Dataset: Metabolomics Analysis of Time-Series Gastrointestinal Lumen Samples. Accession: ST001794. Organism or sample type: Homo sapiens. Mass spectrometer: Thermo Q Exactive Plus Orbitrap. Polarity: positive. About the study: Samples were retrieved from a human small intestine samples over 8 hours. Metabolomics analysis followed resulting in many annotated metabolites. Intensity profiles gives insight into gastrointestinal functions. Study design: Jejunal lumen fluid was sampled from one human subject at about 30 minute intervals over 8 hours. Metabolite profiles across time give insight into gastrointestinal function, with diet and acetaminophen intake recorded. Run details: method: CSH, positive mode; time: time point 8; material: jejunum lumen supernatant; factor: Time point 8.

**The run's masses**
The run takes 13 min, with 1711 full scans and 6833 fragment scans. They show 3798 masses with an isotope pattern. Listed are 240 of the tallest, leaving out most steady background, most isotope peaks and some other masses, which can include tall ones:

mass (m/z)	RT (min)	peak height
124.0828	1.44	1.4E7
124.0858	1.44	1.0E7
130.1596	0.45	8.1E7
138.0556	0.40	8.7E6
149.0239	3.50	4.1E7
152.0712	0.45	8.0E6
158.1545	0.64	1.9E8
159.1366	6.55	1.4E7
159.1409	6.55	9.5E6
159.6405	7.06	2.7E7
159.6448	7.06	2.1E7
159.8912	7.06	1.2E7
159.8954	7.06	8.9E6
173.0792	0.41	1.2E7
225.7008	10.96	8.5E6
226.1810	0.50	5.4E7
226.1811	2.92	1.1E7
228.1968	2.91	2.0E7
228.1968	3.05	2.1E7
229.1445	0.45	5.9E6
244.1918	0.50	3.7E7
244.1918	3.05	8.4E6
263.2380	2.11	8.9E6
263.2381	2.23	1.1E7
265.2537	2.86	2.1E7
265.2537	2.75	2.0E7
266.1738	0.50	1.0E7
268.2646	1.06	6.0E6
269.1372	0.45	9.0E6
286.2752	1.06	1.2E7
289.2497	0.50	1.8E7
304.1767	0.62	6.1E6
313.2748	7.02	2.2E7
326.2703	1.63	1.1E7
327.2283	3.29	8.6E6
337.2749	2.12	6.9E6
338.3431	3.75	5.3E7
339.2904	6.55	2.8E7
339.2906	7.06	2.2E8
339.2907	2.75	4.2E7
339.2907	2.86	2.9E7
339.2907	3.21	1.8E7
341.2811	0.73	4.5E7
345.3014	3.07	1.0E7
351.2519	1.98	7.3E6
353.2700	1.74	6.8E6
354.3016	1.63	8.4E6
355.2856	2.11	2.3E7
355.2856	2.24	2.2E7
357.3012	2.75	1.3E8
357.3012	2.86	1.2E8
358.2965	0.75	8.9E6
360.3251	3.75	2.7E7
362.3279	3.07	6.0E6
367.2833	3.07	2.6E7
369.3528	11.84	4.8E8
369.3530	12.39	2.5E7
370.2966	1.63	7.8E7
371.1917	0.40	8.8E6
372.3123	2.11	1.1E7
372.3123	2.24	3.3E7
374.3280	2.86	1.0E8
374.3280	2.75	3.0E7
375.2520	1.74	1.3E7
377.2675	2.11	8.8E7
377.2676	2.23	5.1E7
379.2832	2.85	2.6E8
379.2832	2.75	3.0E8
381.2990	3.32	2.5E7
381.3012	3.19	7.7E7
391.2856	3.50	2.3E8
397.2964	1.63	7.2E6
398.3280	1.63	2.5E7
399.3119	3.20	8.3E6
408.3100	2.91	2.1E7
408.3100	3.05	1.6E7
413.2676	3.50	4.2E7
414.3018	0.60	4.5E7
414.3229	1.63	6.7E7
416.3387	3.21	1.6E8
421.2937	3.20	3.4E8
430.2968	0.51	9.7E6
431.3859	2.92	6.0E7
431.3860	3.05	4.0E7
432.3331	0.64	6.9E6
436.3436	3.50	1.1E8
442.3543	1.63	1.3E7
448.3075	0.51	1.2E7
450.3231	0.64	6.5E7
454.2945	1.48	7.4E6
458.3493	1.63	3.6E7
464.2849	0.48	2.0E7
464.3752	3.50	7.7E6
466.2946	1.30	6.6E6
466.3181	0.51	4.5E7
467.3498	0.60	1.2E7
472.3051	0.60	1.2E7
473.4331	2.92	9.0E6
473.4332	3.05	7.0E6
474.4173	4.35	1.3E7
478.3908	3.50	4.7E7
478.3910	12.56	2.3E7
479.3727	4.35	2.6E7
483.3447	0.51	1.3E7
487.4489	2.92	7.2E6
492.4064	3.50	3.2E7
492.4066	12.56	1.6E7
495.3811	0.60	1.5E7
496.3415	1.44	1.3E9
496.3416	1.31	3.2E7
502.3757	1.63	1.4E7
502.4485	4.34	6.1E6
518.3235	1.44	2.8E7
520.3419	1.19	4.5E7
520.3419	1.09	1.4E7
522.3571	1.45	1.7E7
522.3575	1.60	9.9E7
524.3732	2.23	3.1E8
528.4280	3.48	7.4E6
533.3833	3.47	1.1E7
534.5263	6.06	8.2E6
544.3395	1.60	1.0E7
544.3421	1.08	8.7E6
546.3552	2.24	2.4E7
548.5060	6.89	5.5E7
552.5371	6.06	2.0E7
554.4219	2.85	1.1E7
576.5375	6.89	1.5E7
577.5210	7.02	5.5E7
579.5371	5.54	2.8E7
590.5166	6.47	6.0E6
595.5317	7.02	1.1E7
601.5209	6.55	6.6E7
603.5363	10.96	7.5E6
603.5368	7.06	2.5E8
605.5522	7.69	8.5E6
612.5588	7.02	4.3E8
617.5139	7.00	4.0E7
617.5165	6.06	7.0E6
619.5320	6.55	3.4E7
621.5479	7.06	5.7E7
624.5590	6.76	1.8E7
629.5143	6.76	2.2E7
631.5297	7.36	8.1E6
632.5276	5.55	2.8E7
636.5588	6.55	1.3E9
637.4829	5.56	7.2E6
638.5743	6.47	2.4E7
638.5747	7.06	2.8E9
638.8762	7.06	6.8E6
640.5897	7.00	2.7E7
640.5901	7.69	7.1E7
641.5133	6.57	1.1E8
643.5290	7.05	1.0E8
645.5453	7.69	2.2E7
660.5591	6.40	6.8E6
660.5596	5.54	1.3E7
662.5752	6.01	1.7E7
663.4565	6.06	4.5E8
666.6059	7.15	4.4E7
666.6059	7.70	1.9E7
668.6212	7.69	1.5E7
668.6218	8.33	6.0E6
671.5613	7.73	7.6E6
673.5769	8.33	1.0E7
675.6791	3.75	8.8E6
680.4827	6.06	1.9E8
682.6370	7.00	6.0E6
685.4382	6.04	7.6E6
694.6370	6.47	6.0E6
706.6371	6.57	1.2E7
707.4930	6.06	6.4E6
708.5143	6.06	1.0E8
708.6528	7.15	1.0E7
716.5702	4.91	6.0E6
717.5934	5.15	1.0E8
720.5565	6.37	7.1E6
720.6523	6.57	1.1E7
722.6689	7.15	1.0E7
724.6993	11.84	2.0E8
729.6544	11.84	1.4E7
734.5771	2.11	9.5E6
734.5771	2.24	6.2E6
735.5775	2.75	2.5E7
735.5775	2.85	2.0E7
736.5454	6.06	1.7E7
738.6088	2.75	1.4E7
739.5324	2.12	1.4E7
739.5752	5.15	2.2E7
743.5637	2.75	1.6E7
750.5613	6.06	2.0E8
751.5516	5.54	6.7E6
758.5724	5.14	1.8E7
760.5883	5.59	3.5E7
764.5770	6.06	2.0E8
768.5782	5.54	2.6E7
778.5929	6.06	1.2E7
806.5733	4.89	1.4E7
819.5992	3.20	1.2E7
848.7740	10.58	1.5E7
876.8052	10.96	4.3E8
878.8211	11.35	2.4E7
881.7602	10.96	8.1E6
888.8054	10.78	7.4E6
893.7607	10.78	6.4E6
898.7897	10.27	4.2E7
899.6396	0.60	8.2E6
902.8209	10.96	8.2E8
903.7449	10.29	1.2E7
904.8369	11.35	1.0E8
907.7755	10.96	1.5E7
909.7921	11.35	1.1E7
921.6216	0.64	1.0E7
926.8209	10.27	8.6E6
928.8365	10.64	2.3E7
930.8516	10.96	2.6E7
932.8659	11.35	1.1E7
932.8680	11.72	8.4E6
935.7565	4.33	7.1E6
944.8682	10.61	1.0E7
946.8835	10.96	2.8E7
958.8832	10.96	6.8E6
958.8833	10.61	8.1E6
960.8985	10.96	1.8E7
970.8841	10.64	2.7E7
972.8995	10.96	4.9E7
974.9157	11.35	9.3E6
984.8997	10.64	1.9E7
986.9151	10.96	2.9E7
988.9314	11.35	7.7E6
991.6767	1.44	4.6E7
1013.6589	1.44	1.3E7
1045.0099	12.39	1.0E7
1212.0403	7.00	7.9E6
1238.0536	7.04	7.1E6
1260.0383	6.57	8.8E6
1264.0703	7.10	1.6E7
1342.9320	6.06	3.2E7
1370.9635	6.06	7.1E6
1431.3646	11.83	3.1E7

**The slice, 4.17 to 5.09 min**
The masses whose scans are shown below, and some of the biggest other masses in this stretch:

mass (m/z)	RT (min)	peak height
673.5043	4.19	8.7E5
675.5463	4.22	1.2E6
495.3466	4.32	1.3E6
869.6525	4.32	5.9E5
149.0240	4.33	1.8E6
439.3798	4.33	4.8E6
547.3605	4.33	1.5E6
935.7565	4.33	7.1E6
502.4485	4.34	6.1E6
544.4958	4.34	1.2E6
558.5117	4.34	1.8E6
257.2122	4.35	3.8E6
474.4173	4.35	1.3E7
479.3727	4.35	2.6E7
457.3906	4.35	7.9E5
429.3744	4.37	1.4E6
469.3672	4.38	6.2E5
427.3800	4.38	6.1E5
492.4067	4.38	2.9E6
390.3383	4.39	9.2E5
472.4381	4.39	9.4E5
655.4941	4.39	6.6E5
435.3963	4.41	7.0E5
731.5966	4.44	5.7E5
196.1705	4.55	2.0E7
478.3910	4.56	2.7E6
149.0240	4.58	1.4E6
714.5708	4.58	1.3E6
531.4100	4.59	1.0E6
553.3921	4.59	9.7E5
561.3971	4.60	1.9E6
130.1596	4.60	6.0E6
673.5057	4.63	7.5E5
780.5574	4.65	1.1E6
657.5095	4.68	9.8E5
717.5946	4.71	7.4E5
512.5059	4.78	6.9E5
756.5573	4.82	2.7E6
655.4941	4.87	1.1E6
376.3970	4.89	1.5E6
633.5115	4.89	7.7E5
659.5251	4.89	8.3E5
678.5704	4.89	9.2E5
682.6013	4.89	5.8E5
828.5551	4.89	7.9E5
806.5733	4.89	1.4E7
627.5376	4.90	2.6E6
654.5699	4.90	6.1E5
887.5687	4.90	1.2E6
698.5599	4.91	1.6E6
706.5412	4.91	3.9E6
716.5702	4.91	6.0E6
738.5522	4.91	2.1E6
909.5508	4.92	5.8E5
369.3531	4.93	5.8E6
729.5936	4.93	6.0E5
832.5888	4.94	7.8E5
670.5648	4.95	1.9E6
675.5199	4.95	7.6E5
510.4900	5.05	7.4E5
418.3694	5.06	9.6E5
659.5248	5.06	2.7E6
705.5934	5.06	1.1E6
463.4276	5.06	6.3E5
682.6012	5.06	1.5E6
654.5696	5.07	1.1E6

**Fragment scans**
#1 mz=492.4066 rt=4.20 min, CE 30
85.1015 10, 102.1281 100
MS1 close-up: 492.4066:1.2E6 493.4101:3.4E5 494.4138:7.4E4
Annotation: Ion formula probably C30H54NO4+. Estimated probability 0.81.
Annotated peaks:
- 85.1015 C6H13+

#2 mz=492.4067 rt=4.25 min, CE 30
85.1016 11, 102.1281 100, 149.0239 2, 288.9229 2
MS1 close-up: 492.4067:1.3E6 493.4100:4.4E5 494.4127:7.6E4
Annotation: Ion formula probably C30H54NO4+. Estimated probability 0.81.
Annotated peaks:
- 85.1016 C6H13+

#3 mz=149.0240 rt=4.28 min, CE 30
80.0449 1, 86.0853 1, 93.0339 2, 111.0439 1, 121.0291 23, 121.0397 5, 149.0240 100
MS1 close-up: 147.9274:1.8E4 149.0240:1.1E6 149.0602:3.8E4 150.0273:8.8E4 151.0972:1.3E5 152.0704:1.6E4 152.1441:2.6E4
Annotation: Ion formula C8H5O3+; adduct and structure open. Possibly formed in the source. Estimated probability 1.00.
Annotated peaks:
- 93.0339 C6H5O+ loss of C2O2
- 121.0291 C7H5O2+ loss of CO
- 149.0240 C8H5O3+ precursor

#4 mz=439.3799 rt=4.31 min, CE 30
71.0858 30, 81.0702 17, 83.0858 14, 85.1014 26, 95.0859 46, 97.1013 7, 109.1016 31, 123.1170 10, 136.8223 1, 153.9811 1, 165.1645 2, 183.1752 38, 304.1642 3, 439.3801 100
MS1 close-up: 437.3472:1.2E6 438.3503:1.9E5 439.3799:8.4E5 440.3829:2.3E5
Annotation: Ion formula C27H51O4+; adduct and structure open. Estimated probability 0.99.
Annotated peaks:
- 71.0858 C5H11+
- 81.0702 C6H9+
- 83.0858 C6H11+
- 85.1014 C6H13+
- 95.0859 C7H11+
- 97.1013 C7H13+
- 109.1016 C8H13+
- 123.1170 C9H15+
- 165.1645 C12H21+
- 183.1752 C12H23O+
- 439.3801 C27H51O4+ precursor

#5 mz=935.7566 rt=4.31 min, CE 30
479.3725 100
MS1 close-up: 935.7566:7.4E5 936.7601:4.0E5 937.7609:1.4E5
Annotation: Ion formula probably C54H104NaO10+.
Annotated peaks:
- 479.3725 C27H52NaO5+

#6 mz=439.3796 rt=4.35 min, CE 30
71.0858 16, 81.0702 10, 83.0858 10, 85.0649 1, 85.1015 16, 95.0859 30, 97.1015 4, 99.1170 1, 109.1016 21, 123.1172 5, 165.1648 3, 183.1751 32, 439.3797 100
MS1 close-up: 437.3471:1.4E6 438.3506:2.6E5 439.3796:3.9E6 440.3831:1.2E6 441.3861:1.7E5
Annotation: Ion formula C27H51O4+; adduct and structure open. Estimated probability 0.99.
Annotated peaks:
- 71.0858 C5H11+
- 81.0702 C6H9+
- 83.0858 C6H11+
- 85.1015 C6H13+
- 95.0859 C7H11+
- 97.1015 C7H13+
- 109.1016 C8H13+
- 123.1172 C9H15+
- 165.1648 C12H21+
- 183.1751 C12H23O+
- 439.3797 C27H51O4+ precursor

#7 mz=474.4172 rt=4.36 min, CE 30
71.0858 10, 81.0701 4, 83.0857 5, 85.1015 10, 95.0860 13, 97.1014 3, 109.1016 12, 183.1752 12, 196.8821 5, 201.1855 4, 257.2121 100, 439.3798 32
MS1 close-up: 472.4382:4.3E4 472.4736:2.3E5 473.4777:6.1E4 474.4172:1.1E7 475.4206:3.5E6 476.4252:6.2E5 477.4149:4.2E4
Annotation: DG 12:0_12:0, C27H52O5, [M+NH4]+; diacylglycerol by its class-specific fragments. The spectrum gives chain length, not branching or attachment site.
Annotated peaks:
- 71.0858 C5H11+
- 81.0701 C6H9+
- 83.0857 C6H11+
- 85.1015 C6H13+
- 95.0860 C7H11+
- 109.1016 C8H13+
- 183.1752 C12H23O+
- 201.1855 C12H25O2+
- 257.2121 C15H29O3+
- 439.3798 C27H51O4+ loss of H2O + NH3

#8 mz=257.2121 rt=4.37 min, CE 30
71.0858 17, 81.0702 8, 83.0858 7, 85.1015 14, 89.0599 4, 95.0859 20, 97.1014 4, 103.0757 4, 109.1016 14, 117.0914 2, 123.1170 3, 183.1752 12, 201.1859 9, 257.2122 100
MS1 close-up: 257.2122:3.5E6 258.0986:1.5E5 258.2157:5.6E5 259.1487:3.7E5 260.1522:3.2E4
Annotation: Elutes with scan 7, which has this ion among its fragments, so it may be a piece formed before the scan. Going by this scan only: Ion formula C15H29O3+; adduct and structure open. Estimated probability 1.00. Likely class: Glycerolipids.
Annotated peaks:
- 71.0858 C5H11+
- 81.0702 C6H9+
- 83.0858 C6H11+
- 85.1015 C6H13+
- 95.0859 C7H11+
- 97.1014 C7H13+
- 103.0757 C5H11O2+
- 109.1016 C8H13+
- 117.0914 C6H13O2+
- 123.1170 C9H15+
- 183.1752 C12H23O+ loss of C3H6O2
- 201.1859 C12H25O2+ loss of C3H4O
- 257.2122 C15H29O3+ precursor

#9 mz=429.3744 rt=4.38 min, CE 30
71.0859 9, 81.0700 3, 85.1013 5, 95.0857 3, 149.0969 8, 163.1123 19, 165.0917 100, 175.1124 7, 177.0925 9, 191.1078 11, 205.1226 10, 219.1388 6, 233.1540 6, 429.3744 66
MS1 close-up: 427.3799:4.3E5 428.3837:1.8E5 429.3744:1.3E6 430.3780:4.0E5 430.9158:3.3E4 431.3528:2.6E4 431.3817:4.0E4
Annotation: Ion formula C29H49O2+; adduct and structure open. Estimated probability 0.99.
Annotated peaks:
- 71.0859 C5H11+
- 85.1013 C6H13+
- 149.0969 C10H13O+
- 163.1123 C11H15O+
- 165.0917 C10H13O2+
- 175.1124 C12H15O+
- 177.0925 C11H13O2+
- 191.1078 C12H15O2+
- 205.1226 C13H17O2+
- 219.1388 C14H19O2+
- 233.1540 C15H21O2+
- 429.3744 C29H49O2+ precursor

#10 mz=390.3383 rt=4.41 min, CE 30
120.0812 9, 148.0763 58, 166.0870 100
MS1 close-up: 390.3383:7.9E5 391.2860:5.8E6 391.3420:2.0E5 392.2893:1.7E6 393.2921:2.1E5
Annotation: Ion C25H44NO2+, likely [M+H]+ of C25H43NO2; structure open. Estimated probability 0.79.
Annotated peaks:
- 120.0812 C8H10N+
- 148.0763 C9H10NO+
- 166.0870 C9H12NO2+

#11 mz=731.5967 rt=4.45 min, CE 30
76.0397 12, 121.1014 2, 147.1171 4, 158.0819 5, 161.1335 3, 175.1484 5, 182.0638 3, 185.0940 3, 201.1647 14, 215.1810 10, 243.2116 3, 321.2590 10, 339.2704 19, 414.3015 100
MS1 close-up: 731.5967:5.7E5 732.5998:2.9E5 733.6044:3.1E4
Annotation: Ion C44H79N2O6+, likely [M+NH4]+ of C44H75NO6; structure open. Estimated probability 0.96.
Annotated peaks:
- 76.0397 C2H6NO2+
- 158.0819 C7H12NO3+
- 175.1484 C13H19+
- 201.1647 C15H21+
- 215.1810 C16H23+
- 321.2590 C24H33+
- 339.2704 C24H35O+
- 414.3015 C26H40NO3+
Candidates for C44H75NO6 [M+NH4]+, with the chance of each:
- CCCCCCCCC=CCCCCCCCC(=O)OC1CCC2(C)C(C1)CC(O)C1C2CCC2(C)C(C(C)CCC(=O)NCC(=O)O)CCC12 (in silico) 11%
- CCCCCCCCC=CCCCCCCCC(=O)OC1CCC2(C)C(CCC3C2CC(O)C2(C)C(C(C)CCC(=O)NCC(=O)O)CCC32)C1 (in silico) 4%
- CCCCCCC(O)CC=CCCCCCCCC(=O)OC1CC2C(CCC3CCCCC32C)C2CCC(C(C)CCC(=O)NCC(=O)O)C12C (in silico) 3%
- something else 82%

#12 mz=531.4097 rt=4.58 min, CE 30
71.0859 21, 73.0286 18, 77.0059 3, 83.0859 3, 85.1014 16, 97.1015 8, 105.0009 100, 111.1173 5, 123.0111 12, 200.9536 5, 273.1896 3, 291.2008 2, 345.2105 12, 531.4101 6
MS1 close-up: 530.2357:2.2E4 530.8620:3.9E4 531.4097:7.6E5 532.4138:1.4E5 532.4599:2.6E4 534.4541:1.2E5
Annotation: [M+H]+ of C30H58O5S; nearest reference CCCCCCCCCCCCOC(=O)CCSCCC(=O)OCCCCCCC(O)CCCCC, or a close isomer. Branching and double-bond position are not determined by this spectrum.
Annotated peaks:
- 71.0859 C5H11+
- 73.0286 C3H5O2+
- 77.0059 C2H5OS+
- 83.0859 C6H11+
- 85.1014 C6H13+
- 97.1015 C7H13+
- 105.0009 C3H5O2S+
- 111.1173 C8H15+
- 123.0111 C3H7O3S+
- 273.1896 C15H29O2S+
- 291.2008 C15H31O3S+
- 345.2105 C18H33O4S+
- 531.4101 C30H59O5S+ precursor

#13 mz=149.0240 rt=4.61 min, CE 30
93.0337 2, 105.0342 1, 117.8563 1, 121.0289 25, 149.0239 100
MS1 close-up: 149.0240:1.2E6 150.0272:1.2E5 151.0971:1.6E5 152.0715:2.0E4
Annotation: Ion formula C8H5O3+; adduct and structure open. Possibly formed in the source. Estimated probability 1.00.
Annotated peaks:
- 93.0337 C6H5O+ loss of C2O2
- 105.0342 C7H5O+ loss of CO2
- 121.0289 C7H5O2+ loss of CO
- 149.0239 C8H5O3+ precursor

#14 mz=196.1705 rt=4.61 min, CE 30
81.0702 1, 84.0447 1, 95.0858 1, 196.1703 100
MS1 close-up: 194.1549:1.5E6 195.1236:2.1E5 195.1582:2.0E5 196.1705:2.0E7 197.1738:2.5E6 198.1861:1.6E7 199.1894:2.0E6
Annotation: Ion formula C12H22NO+; adduct and structure open. Estimated probability 1.00.
Annotated peaks:
- 81.0702 C6H9+
- 84.0447 C4H6NO+
- 95.0858 C7H11+
- 196.1703 C12H22NO+ precursor

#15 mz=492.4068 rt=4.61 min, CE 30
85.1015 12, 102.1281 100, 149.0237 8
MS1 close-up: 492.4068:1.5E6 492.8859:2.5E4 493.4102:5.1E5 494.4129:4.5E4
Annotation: Ion formula probably C30H54NO4+. Estimated probability 0.81.
Annotated peaks:
- 85.1015 C6H13+
- 149.0237 C8H5O3+

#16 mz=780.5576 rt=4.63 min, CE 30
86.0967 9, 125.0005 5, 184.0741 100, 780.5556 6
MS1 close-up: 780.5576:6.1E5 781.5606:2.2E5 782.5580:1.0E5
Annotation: Ion C44H79NO8P+, likely [M+H]+ of C44H78NO8P; structure open. Estimated probability 1.00.
Annotated peaks:
- 86.0967 C5H12N+
- 125.0005 C2H6O4P+
- 184.0741 C5H15NO4P+
- 780.5556 C44H79NO8P+ precursor

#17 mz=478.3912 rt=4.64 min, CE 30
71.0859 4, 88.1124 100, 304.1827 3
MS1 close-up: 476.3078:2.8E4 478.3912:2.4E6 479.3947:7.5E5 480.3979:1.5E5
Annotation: Ion formula C29H52NO4+; adduct and structure open. Estimated probability 0.94.
Annotated peaks:
- 88.1124 C5H14N+

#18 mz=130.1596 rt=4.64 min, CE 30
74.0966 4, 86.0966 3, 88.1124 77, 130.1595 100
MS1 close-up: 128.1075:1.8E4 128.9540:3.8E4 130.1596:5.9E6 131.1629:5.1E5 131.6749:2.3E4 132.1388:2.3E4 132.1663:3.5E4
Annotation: Ion formula C8H20N+; adduct and structure open. Estimated probability 1.00. Likely class: Organonitrogen compounds.
Annotated peaks:
- 74.0966 C4H12N+ loss of C4H8
- 88.1124 C5H14N+ loss of C3H6
- 130.1595 C8H20N+ precursor

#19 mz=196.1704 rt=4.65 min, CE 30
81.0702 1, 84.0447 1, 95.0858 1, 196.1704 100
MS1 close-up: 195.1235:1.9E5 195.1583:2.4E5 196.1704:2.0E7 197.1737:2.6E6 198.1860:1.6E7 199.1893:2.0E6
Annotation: Ion formula C12H22NO+; adduct and structure open. Estimated probability 1.00.
Annotated peaks:
- 81.0702 C6H9+
- 84.0447 C4H6NO+
- 95.0858 C7H11+
- 196.1704 C12H22NO+ precursor

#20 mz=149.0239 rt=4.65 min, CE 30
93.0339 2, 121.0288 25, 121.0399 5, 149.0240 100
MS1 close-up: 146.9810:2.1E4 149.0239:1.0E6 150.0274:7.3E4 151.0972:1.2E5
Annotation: Ion formula C8H5O3+; adduct and structure open. Possibly formed in the source. Estimated probability 1.00.
Annotated peaks:
- 93.0339 C6H5O+ loss of C2O2
- 121.0288 C7H5O2+ loss of CO
- 149.0240 C8H5O3+ precursor

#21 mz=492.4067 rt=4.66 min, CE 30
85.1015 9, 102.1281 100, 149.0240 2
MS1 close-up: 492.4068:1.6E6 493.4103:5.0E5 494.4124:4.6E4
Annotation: Ion formula probably C30H54NO4+. Estimated probability 0.81.
Annotated peaks:
- 85.1015 C6H13+

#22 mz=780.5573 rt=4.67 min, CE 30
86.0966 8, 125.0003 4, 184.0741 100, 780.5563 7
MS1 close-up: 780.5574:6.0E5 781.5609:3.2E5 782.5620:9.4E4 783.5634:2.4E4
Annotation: Ion C44H79NO8P+, likely [M+H]+ of C44H78NO8P; structure open. Estimated probability 1.00.
Annotated peaks:
- 86.0966 C5H12N+
- 125.0003 C2H6O4P+
- 184.0741 C5H15NO4P+
- 780.5563 C44H79NO8P+ precursor

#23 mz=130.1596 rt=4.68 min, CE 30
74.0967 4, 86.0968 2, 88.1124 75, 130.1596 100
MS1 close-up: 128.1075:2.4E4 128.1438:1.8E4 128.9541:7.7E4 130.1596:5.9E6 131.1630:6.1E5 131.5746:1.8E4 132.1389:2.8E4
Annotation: Ion formula C8H20N+; adduct and structure open. Estimated probability 1.00.
Annotated peaks:
- 74.0967 C4H12N+ loss of C4H8
- 88.1124 C5H14N+ loss of C3H6
- 130.1596 C8H20N+ precursor

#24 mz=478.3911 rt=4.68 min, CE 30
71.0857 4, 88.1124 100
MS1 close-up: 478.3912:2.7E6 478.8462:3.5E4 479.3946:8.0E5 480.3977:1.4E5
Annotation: Ion formula C29H52NO4+; adduct and structure open. Estimated probability 0.93.
Annotated peaks:
- 88.1124 C5H14N+

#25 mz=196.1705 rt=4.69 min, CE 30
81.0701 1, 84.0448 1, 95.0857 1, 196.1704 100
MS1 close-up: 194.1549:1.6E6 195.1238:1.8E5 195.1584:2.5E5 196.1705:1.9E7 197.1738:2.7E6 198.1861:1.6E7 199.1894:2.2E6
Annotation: Ion formula C12H22NO+; adduct and structure open. Estimated probability 1.00.
Annotated peaks:
- 81.0701 C6H9+
- 84.0448 C4H6NO+
- 95.0857 C7H11+
- 196.1704 C12H22NO+ precursor

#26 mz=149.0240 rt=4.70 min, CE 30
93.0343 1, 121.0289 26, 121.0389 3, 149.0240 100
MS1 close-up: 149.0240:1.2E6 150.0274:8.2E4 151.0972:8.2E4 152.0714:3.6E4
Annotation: Ion formula C8H5O3+; adduct and structure open. Possibly formed in the source. Estimated probability 1.00.
Annotated peaks:
- 93.0343 C6H5O+ loss of C2O2
- 121.0289 C7H5O2+ loss of CO
- 149.0240 C8H5O3+ precursor

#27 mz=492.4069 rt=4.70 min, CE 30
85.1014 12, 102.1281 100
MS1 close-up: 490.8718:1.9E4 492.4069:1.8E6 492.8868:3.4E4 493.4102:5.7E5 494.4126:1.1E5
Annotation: Ion formula probably C30H54NO4+. Estimated probability 0.81.
Annotated peaks:
- 85.1014 C6H13+

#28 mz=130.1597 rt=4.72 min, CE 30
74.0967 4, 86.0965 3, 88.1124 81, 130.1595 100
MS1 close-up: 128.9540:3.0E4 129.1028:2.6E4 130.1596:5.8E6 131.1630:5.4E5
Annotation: Ion formula C8H20N+; adduct and structure open. Estimated probability 1.00.
Annotated peaks:
- 74.0967 C4H12N+ loss of C4H8
- 88.1124 C5H14N+ loss of C3H6
- 130.1595 C8H20N+ precursor

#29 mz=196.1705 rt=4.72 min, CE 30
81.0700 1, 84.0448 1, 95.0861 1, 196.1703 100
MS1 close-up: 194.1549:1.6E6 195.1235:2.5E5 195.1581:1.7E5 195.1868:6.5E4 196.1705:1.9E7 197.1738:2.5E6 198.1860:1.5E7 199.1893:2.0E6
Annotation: Ion formula C12H22NO+; adduct and structure open. Estimated probability 1.00.
Annotated peaks:
- 81.0700 C6H9+
- 84.0448 C4H6NO+
- 95.0861 C7H11+
- 196.1703 C12H22NO+ precursor

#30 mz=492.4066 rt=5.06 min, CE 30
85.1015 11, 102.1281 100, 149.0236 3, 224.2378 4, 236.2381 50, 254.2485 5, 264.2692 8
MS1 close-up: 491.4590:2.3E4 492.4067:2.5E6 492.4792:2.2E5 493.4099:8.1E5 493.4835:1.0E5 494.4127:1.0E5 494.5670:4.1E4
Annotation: Ion formula probably C30H54NO4+. Estimated probability 0.74.
Annotated peaks:
- 85.1015 C6H13+
- 102.1281 C6H16N+
- 224.2378 C15H30N+
- 236.2381 C16H30N+
- 254.2485 C16H32NO+
- 264.2692 C18H34N+
Candidates for C30H53NO4 [M+H]+, with the chance of each:
- CCCCCCNC(=O)CCC(C)C1CCC2C3C(O)CC4CC(O)CCC4(C)C3CC(O)C12C 41%
- CCCCCCNC(=O)CCC(C)C1CCC2C3C(O)C(O)C4CC(O)CCC4(C)C3CCC12C (in silico) 7%
- something else 52%

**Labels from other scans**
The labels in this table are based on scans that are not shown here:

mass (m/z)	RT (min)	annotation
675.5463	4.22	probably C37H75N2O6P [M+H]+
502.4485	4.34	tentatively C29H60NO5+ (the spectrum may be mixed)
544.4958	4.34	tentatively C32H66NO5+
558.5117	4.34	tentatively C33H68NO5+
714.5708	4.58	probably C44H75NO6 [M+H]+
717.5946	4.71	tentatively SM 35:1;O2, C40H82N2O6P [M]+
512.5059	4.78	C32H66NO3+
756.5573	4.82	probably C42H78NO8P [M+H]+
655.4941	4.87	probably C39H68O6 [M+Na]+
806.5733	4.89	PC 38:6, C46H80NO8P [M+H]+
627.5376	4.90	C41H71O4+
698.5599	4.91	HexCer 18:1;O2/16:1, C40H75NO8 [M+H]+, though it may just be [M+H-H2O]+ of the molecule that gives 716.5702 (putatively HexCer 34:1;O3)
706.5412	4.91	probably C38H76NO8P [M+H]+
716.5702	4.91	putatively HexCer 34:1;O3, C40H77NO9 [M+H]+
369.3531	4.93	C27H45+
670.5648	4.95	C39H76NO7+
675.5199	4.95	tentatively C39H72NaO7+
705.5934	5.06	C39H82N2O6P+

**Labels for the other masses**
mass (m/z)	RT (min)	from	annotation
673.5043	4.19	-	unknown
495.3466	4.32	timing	probably [M+K]+ of the molecule that gives 474.4173 (DG 12:0_12:0)
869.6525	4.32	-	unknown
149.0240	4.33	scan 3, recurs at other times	C8H5O3+ (perhaps background, or a peak's tail)
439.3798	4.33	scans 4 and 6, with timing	probably [M+H-H2O]+ of the molecule that gives 474.4173 (DG 12:0_12:0)
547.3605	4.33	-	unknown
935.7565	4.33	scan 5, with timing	probably [2M+Na]+ of the molecule that gives 474.4173 (DG 12:0_12:0)
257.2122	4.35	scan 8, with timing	C15H29O3+, probably an in-source fragment of the molecule that gives 474.4173 (DG 12:0_12:0)
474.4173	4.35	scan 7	DG 12:0_12:0, C27H52O5 [M+NH4]+
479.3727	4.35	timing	probably [M+Na]+ of the molecule that gives 474.4173 (DG 12:0_12:0)
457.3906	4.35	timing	probably [M+H]+ of the molecule that gives 474.4173 (DG 12:0_12:0)
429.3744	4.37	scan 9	C29H49O2+
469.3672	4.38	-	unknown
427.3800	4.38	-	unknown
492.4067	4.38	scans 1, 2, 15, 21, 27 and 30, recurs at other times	tentatively C30H54NO4+ (perhaps background, or a peak's tail)
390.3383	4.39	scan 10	probably C25H43NO2 [M+H]+
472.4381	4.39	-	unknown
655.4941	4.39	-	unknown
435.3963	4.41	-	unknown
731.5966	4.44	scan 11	probably C44H75NO6 [M+NH4]+
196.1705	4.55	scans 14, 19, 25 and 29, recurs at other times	C12H22NO+ (perhaps background, or a peak's tail)
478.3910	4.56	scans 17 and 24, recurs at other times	C29H52NO4+ (perhaps background, or a peak's tail)
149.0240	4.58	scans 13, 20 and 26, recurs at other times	C8H5O3+ (perhaps background, or a peak's tail)
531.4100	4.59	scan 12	tentatively CCCCCCCCCCCCOC(=O)CCSCCC(=O)OCCCCCCC(O)CCCCC or an isomer, C30H58O5S [M+H]+, usually a lab contaminant
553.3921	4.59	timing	probably [M+Na]+ of the molecule that gives 531.4100 (tentatively CCCCCCCCCCCCOC(=O)CCSCCC(=O)OCCCCCCC(O)CCCCC or an isomer), usually a lab contaminant
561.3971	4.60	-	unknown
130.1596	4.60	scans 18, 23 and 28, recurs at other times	C8H20N+ (perhaps background, or a peak's tail)
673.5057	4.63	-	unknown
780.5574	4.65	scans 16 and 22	probably C44H78NO8P [M+H]+
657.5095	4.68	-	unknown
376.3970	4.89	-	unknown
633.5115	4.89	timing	probably [M+H]+ of the molecule that gives 655.4941 (C39H68O6)
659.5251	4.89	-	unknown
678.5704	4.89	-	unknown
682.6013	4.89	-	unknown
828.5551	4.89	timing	probably [M+Na]+ of the molecule that gives 806.5733 (PC 38:6)
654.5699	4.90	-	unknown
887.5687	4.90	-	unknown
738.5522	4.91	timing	probably [M+Na]+ of the molecule that gives 716.5702 (putatively HexCer 34:1;O3)
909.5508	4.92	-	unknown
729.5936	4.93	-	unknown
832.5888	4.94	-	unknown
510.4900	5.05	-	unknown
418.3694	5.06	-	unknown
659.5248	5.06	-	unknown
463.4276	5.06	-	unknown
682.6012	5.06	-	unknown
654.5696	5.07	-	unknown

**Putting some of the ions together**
- At 4.35 min, 7 masses probably come from one molecule, DG 12:0_12:0 (C27H52O5): 474.4173 [M+NH4]+, 457.3906 [M+H]+, 479.3727 [M+Na]+, 495.3466 [M+K]+, 439.3798 [M+H-H2O]+, 935.7565 [2M+Na]+ and 257.2122 fragment.
- At 4.59 min, 2 masses probably come from one molecule, tentatively CCCCCCCCCCCCOC(=O)CCSCCC(=O)OCCCCCCC(O)CCCCC or an isomer (C30H58O5S), usually a lab contaminant: 531.4100 [M+H]+ and 553.3921 [M+Na]+.
- At 4.87 min, 2 masses probably come from one molecule, C39H68O6: 655.4941 [M+Na]+ and 633.5115 [M+H]+.
- At 4.89 min, 2 masses probably come from one molecule, PC 38:6 (C46H80NO8P): 806.5733 [M+H]+ and 828.5551 [M+Na]+.
- At 4.91 min, 2 masses probably come from one molecule, putatively HexCer 34:1;O3 (C40H77NO9): 716.5702 [M+H]+ and 738.5522 [M+Na]+.